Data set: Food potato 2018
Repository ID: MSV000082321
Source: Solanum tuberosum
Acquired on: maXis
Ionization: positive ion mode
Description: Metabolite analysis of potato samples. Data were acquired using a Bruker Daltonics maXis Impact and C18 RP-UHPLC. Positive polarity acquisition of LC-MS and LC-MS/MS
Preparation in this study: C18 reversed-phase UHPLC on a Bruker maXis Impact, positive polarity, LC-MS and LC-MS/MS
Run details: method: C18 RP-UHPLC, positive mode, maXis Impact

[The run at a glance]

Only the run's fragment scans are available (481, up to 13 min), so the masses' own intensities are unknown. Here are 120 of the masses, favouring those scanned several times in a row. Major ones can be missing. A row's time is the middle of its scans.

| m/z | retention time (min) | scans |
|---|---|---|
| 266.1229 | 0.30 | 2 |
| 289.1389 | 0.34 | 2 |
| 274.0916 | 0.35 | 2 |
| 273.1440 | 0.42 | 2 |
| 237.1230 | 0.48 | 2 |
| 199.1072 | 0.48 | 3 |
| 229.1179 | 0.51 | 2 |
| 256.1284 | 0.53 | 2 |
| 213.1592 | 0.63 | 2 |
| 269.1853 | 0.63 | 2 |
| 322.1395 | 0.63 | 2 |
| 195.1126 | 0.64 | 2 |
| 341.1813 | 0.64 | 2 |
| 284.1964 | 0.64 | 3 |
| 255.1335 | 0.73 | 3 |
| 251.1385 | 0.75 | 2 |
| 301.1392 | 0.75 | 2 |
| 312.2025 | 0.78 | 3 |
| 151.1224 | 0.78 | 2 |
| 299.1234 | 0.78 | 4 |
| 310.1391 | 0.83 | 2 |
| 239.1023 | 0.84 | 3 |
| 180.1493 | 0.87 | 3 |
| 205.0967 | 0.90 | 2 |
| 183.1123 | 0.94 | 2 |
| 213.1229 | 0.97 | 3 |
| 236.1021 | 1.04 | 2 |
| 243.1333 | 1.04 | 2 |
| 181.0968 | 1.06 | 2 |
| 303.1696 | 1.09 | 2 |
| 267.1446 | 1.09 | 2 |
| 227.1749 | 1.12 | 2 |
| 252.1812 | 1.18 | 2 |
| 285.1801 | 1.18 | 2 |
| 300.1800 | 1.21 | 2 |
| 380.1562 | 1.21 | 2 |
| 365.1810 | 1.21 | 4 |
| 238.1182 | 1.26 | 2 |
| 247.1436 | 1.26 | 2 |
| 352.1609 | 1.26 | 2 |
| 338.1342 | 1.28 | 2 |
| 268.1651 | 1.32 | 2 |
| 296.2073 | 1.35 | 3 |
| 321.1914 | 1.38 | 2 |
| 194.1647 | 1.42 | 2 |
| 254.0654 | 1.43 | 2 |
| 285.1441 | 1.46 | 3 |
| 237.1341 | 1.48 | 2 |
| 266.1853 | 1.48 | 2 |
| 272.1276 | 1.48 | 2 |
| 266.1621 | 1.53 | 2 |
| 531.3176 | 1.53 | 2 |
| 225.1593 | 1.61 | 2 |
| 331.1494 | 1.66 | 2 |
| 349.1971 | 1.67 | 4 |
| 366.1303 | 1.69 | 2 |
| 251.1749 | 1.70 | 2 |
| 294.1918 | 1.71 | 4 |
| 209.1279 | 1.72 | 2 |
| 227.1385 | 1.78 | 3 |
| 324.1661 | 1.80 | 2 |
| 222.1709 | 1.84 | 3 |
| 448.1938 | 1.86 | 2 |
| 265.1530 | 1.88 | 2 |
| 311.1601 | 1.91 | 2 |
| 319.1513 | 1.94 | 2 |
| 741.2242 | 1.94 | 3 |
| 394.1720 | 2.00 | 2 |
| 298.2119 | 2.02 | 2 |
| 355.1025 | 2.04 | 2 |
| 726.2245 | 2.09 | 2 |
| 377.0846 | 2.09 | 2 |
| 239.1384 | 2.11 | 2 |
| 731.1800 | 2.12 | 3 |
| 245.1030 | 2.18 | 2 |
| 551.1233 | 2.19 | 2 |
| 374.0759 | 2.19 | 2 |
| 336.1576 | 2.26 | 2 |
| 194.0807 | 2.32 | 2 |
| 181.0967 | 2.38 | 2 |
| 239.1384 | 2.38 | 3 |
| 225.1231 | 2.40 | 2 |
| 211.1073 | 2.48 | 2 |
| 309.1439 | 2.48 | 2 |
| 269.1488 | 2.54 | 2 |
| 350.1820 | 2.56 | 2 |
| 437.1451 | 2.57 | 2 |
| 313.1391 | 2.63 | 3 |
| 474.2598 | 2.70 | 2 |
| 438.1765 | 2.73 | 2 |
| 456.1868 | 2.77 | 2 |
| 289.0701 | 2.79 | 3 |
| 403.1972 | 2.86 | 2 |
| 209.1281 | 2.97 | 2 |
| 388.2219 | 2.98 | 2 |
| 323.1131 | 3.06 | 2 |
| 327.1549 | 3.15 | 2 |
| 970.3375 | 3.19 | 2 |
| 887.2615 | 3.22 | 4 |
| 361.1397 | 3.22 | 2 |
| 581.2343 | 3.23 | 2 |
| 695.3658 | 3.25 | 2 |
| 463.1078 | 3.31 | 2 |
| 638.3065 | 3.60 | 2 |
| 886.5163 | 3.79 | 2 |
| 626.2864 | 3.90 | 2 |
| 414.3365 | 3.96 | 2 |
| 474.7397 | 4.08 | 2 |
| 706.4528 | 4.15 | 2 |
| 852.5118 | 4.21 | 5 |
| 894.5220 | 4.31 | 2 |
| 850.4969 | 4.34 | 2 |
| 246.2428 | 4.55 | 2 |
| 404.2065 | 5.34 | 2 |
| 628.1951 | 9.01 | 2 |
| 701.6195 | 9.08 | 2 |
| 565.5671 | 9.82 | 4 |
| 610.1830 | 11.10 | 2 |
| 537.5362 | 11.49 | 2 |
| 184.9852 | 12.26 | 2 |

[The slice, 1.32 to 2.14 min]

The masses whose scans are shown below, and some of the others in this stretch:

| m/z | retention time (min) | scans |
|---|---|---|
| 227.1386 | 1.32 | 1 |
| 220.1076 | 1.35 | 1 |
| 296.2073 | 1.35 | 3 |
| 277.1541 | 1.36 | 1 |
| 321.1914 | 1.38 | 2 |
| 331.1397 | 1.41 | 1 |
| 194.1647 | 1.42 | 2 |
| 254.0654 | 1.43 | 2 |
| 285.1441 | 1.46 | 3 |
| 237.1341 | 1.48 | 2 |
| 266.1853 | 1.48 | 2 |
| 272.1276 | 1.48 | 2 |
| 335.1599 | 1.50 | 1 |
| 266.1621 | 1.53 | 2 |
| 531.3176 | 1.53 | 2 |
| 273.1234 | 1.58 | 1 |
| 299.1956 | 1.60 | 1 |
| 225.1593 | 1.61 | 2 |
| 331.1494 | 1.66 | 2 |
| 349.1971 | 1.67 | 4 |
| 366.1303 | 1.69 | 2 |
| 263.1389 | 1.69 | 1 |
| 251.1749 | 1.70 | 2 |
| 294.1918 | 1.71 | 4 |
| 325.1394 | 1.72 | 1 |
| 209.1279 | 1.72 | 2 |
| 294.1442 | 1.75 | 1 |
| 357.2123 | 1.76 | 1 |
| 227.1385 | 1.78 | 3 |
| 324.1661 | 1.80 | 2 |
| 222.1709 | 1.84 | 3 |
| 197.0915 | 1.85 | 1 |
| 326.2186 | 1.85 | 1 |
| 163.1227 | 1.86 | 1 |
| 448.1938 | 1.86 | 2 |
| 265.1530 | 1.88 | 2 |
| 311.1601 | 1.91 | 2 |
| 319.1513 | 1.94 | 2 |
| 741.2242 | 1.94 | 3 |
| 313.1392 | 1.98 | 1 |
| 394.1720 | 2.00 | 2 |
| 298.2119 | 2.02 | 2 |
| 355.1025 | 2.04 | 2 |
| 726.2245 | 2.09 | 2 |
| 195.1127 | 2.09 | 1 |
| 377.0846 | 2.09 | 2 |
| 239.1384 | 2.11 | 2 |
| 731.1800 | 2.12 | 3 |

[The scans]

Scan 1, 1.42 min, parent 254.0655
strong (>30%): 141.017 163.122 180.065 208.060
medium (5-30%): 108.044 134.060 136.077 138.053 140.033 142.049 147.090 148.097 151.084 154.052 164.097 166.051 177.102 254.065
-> Ion formula probably C11H12NO6+.

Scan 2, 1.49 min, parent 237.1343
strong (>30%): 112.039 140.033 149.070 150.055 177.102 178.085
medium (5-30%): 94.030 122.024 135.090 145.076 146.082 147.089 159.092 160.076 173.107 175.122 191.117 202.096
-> Ion formula probably C11H17N4O2+. The call may need more than this one scan. Estimated probability 0.79.
Peaks: 202.096 C11H12N3O+ (loss of H2O + NH3); 178.085 C10H12NO2+ (loss of CH5N3); 177.102 C10H13N2O+ (loss of CH4N2O); 160.076 C10H10NO+ (loss of CH7N3O); 159.092 C10H11N2+ (loss of CH6N2O2); 150.055 C8H8NO2+ (loss of C3H9N3); 149.070 C8H9N2O+ (loss of C3H8N2O); 145.076 C9H9N2+ (loss of C2H8N2O2); 140.033 C4H4N4O2+•; 122.024 C6H4NO2+ (loss of C5H13N3); 112.039 C5H6NO2+ (loss of C6H11N3)

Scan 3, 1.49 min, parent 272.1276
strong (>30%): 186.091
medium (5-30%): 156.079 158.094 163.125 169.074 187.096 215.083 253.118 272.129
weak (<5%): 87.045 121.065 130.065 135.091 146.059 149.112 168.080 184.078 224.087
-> Ion formula probably C16H18NO3+. Estimated probability 0.69.
Peaks: 272.129 C16H18NO3+ precursor; 186.091 C12H12NO+ (loss of C4H6O2); 169.074 C8H11NO3+•; 168.080 C12H10N+ (loss of C4H8O3); 156.079 C11H10N+ (loss of C5H8O3); 121.065 C8H9O+ (loss of C8H9NO2)

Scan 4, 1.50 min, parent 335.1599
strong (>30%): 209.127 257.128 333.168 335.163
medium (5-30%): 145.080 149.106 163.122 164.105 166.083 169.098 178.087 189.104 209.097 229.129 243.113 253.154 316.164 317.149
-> Ion formula probably C17H23N2O5+. Estimated probability 0.54.
Peaks: 335.163 C17H23N2O5+ precursor; 317.149 C17H21N2O4+ (loss of H2O); 257.128 C15H17N2O2+ (loss of C2H6O3); 253.154 C13H21N2O3+ (loss of C4H2O2); 243.113 C14H15N2O2+ (loss of C3H8O3); 209.127 C11H17N2O2+ (loss of C6H6O3); 178.087 C10H12NO2+ (loss of C7H11NO3); 163.122 C10H15N2+ (loss of C7H8O5); 149.106 C9H13N2+ (loss of C8H10O5)

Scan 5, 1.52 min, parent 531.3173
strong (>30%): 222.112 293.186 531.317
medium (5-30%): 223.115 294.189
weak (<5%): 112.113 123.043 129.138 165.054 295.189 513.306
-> Likely Kukoamine A, O=C(CCc1ccc(O)c(O)c1)NCCCNCCCCNCCCNC(=O)CCc1ccc(O)c(O)c1 (C28H42N4O6, [M+H]+). Estimated probability 0.80. Likely class: Phenols.
Peaks: 531.317 C28H43N4O6+ precursor; 293.186 C16H25N2O3+ (*CCCCNCCCNC(=O)CCc1ccc(O)c(O)c1); 222.112 C12H16NO3+ (*CCCNC(=O)CCc1ccc(O)c(O)c1); 165.054 C9H9O3+ (*C(=O)CCc1ccc(O)c(O)c1)
Ranked candidates for C28H42N4O6 [M+H]+: Kukoamine A, O=C(CCc1ccc(O)c(O)c1)NCCCNCCCCNCCCNC(=O)CCc1ccc(O)c(O)c1 0.80; Kukoamine B, NCCCN(CCCCNCCCNC(=O)CCc1ccc(O)c(O)c1)C(=O)CCc1ccc(O)c(O)c1 0.14; none of these 0.06

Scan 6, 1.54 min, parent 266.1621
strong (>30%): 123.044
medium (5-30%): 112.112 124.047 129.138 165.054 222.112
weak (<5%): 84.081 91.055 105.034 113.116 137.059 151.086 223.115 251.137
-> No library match. No formula scored well. Fragments with one fitting formula: 129.138 C7H17N2+, 112.112 C7H14N+.

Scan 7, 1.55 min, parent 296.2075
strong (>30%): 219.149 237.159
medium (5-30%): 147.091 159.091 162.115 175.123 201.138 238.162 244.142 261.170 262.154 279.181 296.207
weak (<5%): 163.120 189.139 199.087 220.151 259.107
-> Ion formula probably C14H26N5O2+. Estimated probability 0.51.
Peaks: 296.207 C14H26N5O2+ precursor; 279.181 C14H23N4O2+ (loss of NH3); 261.170 C14H21N4O+ (loss of H2O + NH3); 237.159 C13H21N2O2+ (loss of CH5N3); 219.149 C13H19N2O+ (loss of CH7N3O); 201.138 C13H17N2+; 189.139 C12H17N2+ (loss of C2H9N3O2); 175.123 C11H15N2+ (loss of C3H11N3O2); 159.091 C10H11N2+

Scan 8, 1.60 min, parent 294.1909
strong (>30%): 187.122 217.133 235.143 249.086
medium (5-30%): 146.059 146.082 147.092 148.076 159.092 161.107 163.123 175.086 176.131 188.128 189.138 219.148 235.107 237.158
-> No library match. No formula scored well. Fragments with one fitting formula: 163.123 C10H15N2+.

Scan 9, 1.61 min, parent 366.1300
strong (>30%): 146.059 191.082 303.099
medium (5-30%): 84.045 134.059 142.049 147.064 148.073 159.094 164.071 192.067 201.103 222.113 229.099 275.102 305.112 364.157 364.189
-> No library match. No formula scored well. Fragments with one fitting formula: 142.049 C6H8NO3+, 84.045 C4H6NO+. Possible markers: 84.045 (glutamate or glutamine fragment).

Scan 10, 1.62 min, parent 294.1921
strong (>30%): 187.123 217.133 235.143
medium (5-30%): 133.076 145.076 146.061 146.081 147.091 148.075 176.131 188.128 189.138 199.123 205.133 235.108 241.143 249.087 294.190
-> Ion C14H24N5O2+, likely [M+H]+ of C14H23N5O2; structure open. This scan alone may not settle the call. Estimated probability 0.76.
Peaks: 294.190 C14H24N5O2+ precursor; 241.143 C14H17N4+ (loss of 2 H2O + NH3); 235.143 C13H19N2O2+ (loss of CH5N3); 217.133 C13H17N2O+ (loss of CH7N3O); 205.133 C12H17N2O+ (loss of C2H7N3O); 199.123 C13H15N2+; 189.138 C12H17N2+ (loss of C2H7N3O2); 187.123 C12H15N2+ (loss of C2H9N3O2); 176.131 C11H16N2+•; 148.075 C9H10NO+ (loss of C5H14N4O); 146.061 C9H8NO+ (loss of C5H16N4O); 145.076 C9H9N2+ (loss of C5H15N3O2); 133.076 C8H9N2+ (loss of C6H15N3O2)

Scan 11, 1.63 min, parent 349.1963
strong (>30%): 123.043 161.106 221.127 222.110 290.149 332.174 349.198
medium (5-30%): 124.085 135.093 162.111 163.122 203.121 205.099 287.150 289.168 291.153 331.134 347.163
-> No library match. No formula scored well.

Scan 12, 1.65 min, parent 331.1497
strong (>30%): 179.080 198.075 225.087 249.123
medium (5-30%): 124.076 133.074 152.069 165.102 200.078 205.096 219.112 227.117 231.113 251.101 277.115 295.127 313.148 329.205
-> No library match. Ranked ion formulas (unconfirmed): C14H23N2O7+ 0.25. Mass differences fit 2 H2O to 295.127. Fragments with one fitting formula: 124.076 C7H10NO+.

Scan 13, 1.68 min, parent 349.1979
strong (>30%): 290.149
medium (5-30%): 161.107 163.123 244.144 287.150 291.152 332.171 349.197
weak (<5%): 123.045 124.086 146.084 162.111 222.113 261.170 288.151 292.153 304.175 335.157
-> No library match. Ranked ion formulas (unconfirmed): C16H25N6O3+ 0.38. Fragments with one fitting formula: 163.123 C10H15N2+, 161.107 C10H13N2+.

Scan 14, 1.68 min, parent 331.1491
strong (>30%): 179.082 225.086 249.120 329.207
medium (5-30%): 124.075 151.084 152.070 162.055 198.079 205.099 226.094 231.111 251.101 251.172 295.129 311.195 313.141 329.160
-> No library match. No formula scored well. Mass differences fit 2 H2O to 295.129, C6H12O6 to 151.084.

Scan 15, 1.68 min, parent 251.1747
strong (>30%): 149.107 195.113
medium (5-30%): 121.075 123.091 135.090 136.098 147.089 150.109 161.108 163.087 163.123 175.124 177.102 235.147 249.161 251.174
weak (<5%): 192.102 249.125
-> Ion C14H23N2O2+, likely [M+H]+ of C14H22N2O2; structure open. Estimated probability 0.86.
Peaks: 251.174 C14H23N2O2+ precursor; 195.113 C10H15N2O2+ (loss of C4H8); 192.102 C11H14NO2+ (loss of C3H9N); 177.102 C10H13N2O+ (loss of C4H10O); 163.123 C10H15N2+ (loss of C4H8O2); 163.087 C9H11N2O+ (loss of C5H12O); 149.107 C9H13N2+ (loss of C5H10O2); 123.091 C7H11N2+ (loss of C7H12O2); 121.075 C7H9N2+ (loss of C7H14O2)
Ranked candidates for C14H22N2O2 [M+H]+: 4-[6-(dimethylamino)-3-pyridinyl]-2,2-dimethyloxan-4-ol, CN(C)c1ccc(C2(O)CCOC(C)(C)C2)cn1 0.13; none of these 0.87

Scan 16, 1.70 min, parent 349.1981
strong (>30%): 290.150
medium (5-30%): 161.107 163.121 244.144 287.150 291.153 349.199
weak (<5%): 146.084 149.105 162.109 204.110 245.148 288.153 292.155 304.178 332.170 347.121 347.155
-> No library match. Ranked ion formulas (unconfirmed): C16H25N6O3+ 0.14. Fragments with one fitting formula: 161.107 C10H13N2+.

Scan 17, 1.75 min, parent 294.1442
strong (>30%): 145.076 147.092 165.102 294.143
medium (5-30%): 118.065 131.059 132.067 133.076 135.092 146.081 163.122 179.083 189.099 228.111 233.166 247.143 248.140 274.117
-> Ion C14H20N3O4+, likely [M+H]+ of C14H19N3O4; structure open. Estimated probability 0.90.
Peaks: 294.143 C14H20N3O4+ precursor; 248.140 C13H18N3O2+ (loss of CH2O2); 228.111 C13H14N3O+; 165.102 C9H13N2O+ (loss of C5H7NO3); 163.122 C10H15N2+ (loss of C4H5NO4); 145.076 C9H9N2+ (loss of C5H11NO4); 133.076 C8H9N2+ (loss of C6H11NO4); 132.067 C8H8N2+•; 131.059 C8H7N2+ (loss of C6H13NO4); 118.065 C8H8N+ (loss of C6H12N2O4)

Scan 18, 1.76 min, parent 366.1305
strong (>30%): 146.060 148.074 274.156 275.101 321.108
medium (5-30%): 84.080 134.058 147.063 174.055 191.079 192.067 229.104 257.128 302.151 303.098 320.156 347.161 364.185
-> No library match. Ranked ion formulas (unconfirmed): C16H20N3O7+ 0.09. Mass differences fit CH3NO to 321.108. Fragments with one fitting formula: 84.080 C5H10N+.

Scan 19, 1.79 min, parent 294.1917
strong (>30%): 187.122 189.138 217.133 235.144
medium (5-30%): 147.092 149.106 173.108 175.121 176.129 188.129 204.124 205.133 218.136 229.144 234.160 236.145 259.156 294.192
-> Ion C14H24N5O2+, likely [M+H]+ of C14H23N5O2; structure open. This scan alone may not settle the call. Estimated probability 0.85.
Peaks: 294.192 C14H24N5O2+ precursor; 259.156 C14H19N4O+ (loss of H2O + NH3); 235.144 C13H19N2O2+ (loss of CH5N3); 234.160 C13H20N3O+ (loss of CH4N2O); 229.144 C13H17N4+; 217.133 C13H17N2O+ (loss of CH7N3O); 205.133 C12H17N2O+ (loss of C2H7N3O); 204.124 C10H14N5+ (loss of C4H10O2); 189.138 C12H17N2+ (loss of C2H7N3O2); 187.122 C12H15N2+ (loss of C2H9N3O2); 175.121 C11H15N2+ (loss of C3H9N3O2); 173.108 C11H13N2+ (loss of C3H11N3O2); 149.106 C9H13N2+ (loss of C5H11N3O2)

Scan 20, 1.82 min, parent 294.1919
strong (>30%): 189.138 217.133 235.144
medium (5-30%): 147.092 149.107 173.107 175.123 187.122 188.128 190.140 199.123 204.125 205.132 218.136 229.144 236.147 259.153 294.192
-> Ion C14H24N5O2+, likely [M+H]+ of C14H23N5O2; structure open. This scan alone may not settle the call. Estimated probability 0.85.
Peaks: 294.192 C14H24N5O2+ precursor; 259.153 C14H19N4O+ (loss of H2O + NH3); 235.144 C13H19N2O2+ (loss of CH5N3); 229.144 C13H17N4+; 217.133 C13H17N2O+ (loss of CH7N3O); 199.123 C13H15N2+; 189.138 C12H17N2+ (loss of C2H7N3O2); 187.122 C12H15N2+ (loss of C2H9N3O2); 175.123 C11H15N2+ (loss of C3H9N3O2); 173.107 C11H13N2+ (loss of C3H11N3O2); 149.107 C9H13N2+ (loss of C5H11N3O2)

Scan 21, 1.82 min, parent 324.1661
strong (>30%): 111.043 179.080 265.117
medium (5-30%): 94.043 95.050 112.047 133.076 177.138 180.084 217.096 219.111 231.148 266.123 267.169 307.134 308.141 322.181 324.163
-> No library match. Ranked ion formulas (unconfirmed): C14H22N5O4+ 0.12. Fragments with one fitting formula: 133.076 C8H9N2+, 95.050 C6H7O+.

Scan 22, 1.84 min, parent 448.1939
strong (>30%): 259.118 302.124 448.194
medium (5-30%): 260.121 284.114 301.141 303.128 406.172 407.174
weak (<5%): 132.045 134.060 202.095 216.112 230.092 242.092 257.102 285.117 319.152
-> Tentatively NC1=NC2NCC(CNc3ccc(C(=O)NC(CCC(=O)O)C(=O)O)cc3)NC2C(=O)N1 (C19H25N7O6, [M+H]+). Estimated probability 0.58.
Peaks: 448.194 C19H26N7O6+ precursor; 406.172 C18H24N5O6+ (loss of CH2N2); 302.124 C14H16N5O3+ (loss of C5H10N2O3)
Ranked candidates for C19H25N7O6 [M+H]+: NC1=NC2NCC(CNc3ccc(C(=O)NC(CCC(=O)O)C(=O)O)cc3)NC2C(=O)N1 0.58; none of these 0.42

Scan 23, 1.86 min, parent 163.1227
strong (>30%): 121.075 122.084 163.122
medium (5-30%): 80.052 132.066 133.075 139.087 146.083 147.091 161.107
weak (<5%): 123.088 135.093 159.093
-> Ion formula C10H15N2+; adduct and structure open. Estimated probability 1.00.
Peaks: 163.122 C10H15N2+ precursor; 133.075 C8H9N2+ (loss of C2H6); 122.084 C7H10N2+•; 121.075 C7H9N2+ (loss of C3H6)

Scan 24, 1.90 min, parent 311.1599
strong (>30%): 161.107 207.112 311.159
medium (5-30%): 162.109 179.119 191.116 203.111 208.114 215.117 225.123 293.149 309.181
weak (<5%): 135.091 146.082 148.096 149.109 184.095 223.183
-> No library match. Ranked ion formulas (unconfirmed): C15H23N2O5+ 0.88. The first would be C15H22N2O5 as [M+H]+. Assuming C15H23N2O5+: assigned ions: 293.149 C15H21N2O4+, 225.123 C11H17N2O3+, 215.117 C13H15N2O+, 207.112 C11H15N2O2+, 191.116 C11H15N2O+, 184.095 C9H14NO3+, 161.107 C10H13N2+, 148.096 C6H14NO3+, 146.082 C6H12NO3+. Mass differences fit C5H8O4 to 179.119.

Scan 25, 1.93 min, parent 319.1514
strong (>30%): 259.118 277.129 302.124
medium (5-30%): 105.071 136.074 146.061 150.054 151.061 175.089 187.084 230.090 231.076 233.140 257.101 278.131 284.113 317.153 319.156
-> Ion formula probably C14H19N6O3+. Estimated probability 0.77.
Peaks: 302.124 C14H16N5O3+ (loss of NH3); 284.113 C14H14N5O2+ (loss of H2O + NH3); 277.129 C13H17N4O3+ (loss of CH2N2); 259.118 C13H15N4O2+ (loss of CH4N2O); 257.101 C13H13N4O2+ (loss of CH6N2O); 233.140 C12H17N4O+ (loss of C2H2N2O2); 231.076 C12H11N2O3+ (loss of C2H8N4); 151.061 C6H7N4O+ (loss of C8H12N2O2); 150.054 C8H8NO2+ (loss of C6H11N5O); 136.074 C8H10NO+ (loss of C6H9N5O2); 105.071 C8H9+

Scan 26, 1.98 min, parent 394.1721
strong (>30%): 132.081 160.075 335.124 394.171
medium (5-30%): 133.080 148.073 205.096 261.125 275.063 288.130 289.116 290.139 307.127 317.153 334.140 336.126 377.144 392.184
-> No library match. No formula scored well. Mass differences fit NH3 to 377.144. Fragments with one fitting formula: 132.081 C9H10N+.

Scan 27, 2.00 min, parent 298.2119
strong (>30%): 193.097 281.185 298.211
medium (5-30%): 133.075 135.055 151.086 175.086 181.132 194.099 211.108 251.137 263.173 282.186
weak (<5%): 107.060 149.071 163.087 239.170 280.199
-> Ion formula C15H28N3O3+; adduct and structure open. Estimated probability 0.99.
Peaks: 298.211 C15H28N3O3+ precursor; 281.185 C15H25N2O3+ (loss of NH3); 280.199 C15H26N3O2+ (loss of H2O); 263.173 C15H23N2O2+ (loss of H2O + NH3); 211.108 C10H15N2O3+ (loss of C5H13N); 181.132 C10H17N2O+ (loss of C5H11NO2); 163.087 C9H11N2O+; 151.086 C8H11N2O+ (loss of C7H17NO2); 149.071 C8H9N2O+; 135.055 C7H7N2O+; 133.075 C8H9N2+; 107.060 C6H7N2+ (loss of C9H21NO3)

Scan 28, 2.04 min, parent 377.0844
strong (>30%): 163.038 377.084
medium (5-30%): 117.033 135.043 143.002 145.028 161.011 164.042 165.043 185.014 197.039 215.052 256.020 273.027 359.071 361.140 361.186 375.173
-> Tentatively Chlorogenic Acid, O=C(C=Cc1ccc(O)c(O)c1)OC1CC(O)(C(=O)O)CC(O)C1O (C16H18O9, [M+Na]+). Estimated probability 0.52.
Peaks: 377.084 C16H18NaO9+ precursor; 359.071 C16H16NaO8+ (loss of H2O); 215.052 C7H12NaO6+ (loss of C9H6O3); 163.038 C9H7O3+; 145.028 C9H5O2+; 135.043 C8H7O2+; 117.033 C8H5O+
Ranked candidates for C16H18O9 [M+Na]+: Chlorogenic Acid, O=C(C=Cc1ccc(O)c(O)c1)OC1CC(O)(C(=O)O)CC(O)C1O 0.52; Cryptochlorogenic acid, O=C(C=Cc1ccc(O)c(O)c1)OC1C(O)CC(O)(C(=O)O)CC1O 0.13; 1-Caffeoylquinic acid, O=C(C=Cc1ccc(O)c(O)c1)OC1(C(=O)O)CC(O)C(O)C(O)C1 0.05; none of these 0.30

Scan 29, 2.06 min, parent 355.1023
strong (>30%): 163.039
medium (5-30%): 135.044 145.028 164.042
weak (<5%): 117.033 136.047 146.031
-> Appears at about the same time as scan 28, and together they fit one molecule, C16H18O9, as [M+Na]+ there and [M+H]+ here. Level 2: Chlorogenic Acid | C16H18O9 | [M+H]+ | O=C(C=Cc1ccc(O)c(O)c1)OC1CC(O)(C(=O)O)CC(O)C1O Alternative with the same formula: Cryptochlorogenic acid (O=C(C=Cc1ccc(O)c(O)c1)OC1C(O)CC(O)(C(=O)O)CC1O).
Peaks: 163.039 C9H7O3+ (loss of C7H12O6); 145.028 C9H5O2+; 135.044 C8H7O2+; 117.033 C8H5O+

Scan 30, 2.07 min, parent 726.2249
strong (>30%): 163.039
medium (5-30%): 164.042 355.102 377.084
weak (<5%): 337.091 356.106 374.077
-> Elutes with scan 29, and together they fit one molecule, C16H18O9, as [M+H]+ there and [2M+NH4]+ here. Tentatively Chlorogenic Acid, O=C(C=Cc1ccc(O)c(O)c1)OC1CC(O)(C(=O)O)CC(O)C1O or a related isomer (C16H18O9, [2M+NH4]+). This ion alone may not settle the call. Estimated probability 0.52.
Peaks: 377.084 C18H17O9+; 355.102 C16H19O9+; 163.039 C9H7O3+

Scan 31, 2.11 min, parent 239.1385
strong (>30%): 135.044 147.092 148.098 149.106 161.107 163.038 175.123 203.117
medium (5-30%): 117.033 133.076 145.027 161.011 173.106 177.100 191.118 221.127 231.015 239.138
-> Ion C12H19N2O3+, likely [M+H]+ of C12H18N2O3; structure open. Estimated probability 0.92.
Peaks: 239.138 C12H19N2O3+ precursor; 221.127 C12H17N2O2+ (loss of H2O); 203.117 C12H15N2O+ (loss of 2 H2O); 191.118 C11H15N2O+ (loss of CH4O2); 175.123 C11H15N2+ (loss of CH2O2 + H2O); 173.106 C11H13N2+; 161.107 C10H13N2+ (loss of C2H6O3); 135.044 C8H7O2+ (loss of C4H12N2O); 133.076 C8H9N2+ (loss of C4H10O3); 117.033 C8H5O+
Ranked candidates for C12H18N2O3 [M+H]+: OCC(O)C(O)Cc1cnc2c(n1)CCCC2 (in silico) 0.13; Cc1cc(C2CC(O)C(CO)O2)c(C)nc1N 0.04; none of these 0.83

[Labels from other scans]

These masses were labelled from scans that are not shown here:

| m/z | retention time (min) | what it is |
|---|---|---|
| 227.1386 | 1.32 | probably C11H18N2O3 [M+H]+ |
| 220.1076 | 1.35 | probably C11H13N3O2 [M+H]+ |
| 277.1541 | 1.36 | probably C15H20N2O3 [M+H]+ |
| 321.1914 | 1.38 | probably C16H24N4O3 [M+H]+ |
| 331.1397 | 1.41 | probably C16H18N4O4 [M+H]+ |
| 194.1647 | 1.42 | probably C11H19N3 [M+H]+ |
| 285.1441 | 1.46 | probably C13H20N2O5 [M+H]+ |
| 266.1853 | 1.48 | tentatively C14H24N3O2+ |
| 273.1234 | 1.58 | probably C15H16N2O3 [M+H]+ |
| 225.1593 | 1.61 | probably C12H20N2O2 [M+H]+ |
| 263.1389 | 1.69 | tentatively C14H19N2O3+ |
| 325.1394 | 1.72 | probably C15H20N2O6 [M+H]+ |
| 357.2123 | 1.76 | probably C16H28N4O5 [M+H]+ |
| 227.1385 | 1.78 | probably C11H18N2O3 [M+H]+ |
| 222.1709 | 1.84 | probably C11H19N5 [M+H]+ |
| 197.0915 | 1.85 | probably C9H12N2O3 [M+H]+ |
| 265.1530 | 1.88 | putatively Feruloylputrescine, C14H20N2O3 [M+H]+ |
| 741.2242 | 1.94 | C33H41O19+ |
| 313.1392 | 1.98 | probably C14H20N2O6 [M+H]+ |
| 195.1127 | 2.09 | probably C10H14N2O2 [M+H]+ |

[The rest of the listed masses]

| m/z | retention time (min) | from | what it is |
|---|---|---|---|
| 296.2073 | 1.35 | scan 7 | tentatively C14H26N5O2+ |
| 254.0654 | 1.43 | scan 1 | tentatively C11H12NO6+ |
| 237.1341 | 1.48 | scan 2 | tentatively C11H17N4O2+ |
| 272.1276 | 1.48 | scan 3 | tentatively C16H18NO3+ |
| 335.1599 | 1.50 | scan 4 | tentatively C17H23N2O5+ |
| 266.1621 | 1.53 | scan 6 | unlabelled |
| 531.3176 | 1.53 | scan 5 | likely Kukoamine A, C28H42N4O6 [M+H]+ |
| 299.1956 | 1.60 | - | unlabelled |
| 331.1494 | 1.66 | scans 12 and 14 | unlabelled |
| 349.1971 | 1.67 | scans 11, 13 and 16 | unlabelled |
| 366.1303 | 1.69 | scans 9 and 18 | unlabelled |
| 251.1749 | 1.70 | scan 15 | probably C14H22N2O2 [M+H]+ |
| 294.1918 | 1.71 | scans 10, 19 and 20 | probably C14H23N5O2 [M+H]+ |
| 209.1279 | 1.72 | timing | probably [M+H-H2O]+ of the molecule that gives 227.1385 (C11H18N2O3) |
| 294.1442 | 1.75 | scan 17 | probably C14H19N3O4 [M+H]+ |
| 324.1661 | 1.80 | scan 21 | unlabelled |
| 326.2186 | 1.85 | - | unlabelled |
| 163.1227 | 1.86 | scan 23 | C10H15N2+ |
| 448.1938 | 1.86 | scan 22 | tentatively NC1=NC2NCC(CNc3ccc(C(=O)NC(CCC(=O)O)C(=O)O)cc3)NC2C(=O)N1, C19H25N7O6 [M+H]+ |
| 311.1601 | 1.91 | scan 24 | unlabelled |
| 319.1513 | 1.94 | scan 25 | tentatively C14H19N6O3+ |
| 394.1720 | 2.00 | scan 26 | unlabelled |
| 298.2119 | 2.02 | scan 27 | C15H28N3O3+ |
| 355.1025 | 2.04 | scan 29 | putatively Chlorogenic Acid or an isomer, C16H18O9 [M+H]+ |
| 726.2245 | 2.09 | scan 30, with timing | probably [2M+NH4]+ of the molecule that gives 355.1025 (putatively Chlorogenic Acid or an isomer) |
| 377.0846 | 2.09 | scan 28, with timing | probably [M+Na]+ of the molecule that gives 355.1025 (putatively Chlorogenic Acid or an isomer) |
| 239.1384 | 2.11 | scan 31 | probably C12H18N2O3 [M+H]+ |
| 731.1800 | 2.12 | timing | probably [2M+Na]+ of the molecule that gives 355.1025 (putatively Chlorogenic Acid or an isomer) |

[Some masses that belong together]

- At 1.78 min, 2 masses probably come from one molecule, C11H18N2O3: 227.1385 [M+H]+ and 209.1279 [M+H-H2O]+.
- At 2.04 min, 4 masses probably come from one molecule, putatively Chlorogenic Acid or an isomer (C16H18O9): 355.1025 [M+H]+, 377.0846 [M+Na]+, 731.1800 [2M+Na]+ and 726.2245 [2M+NH4]+.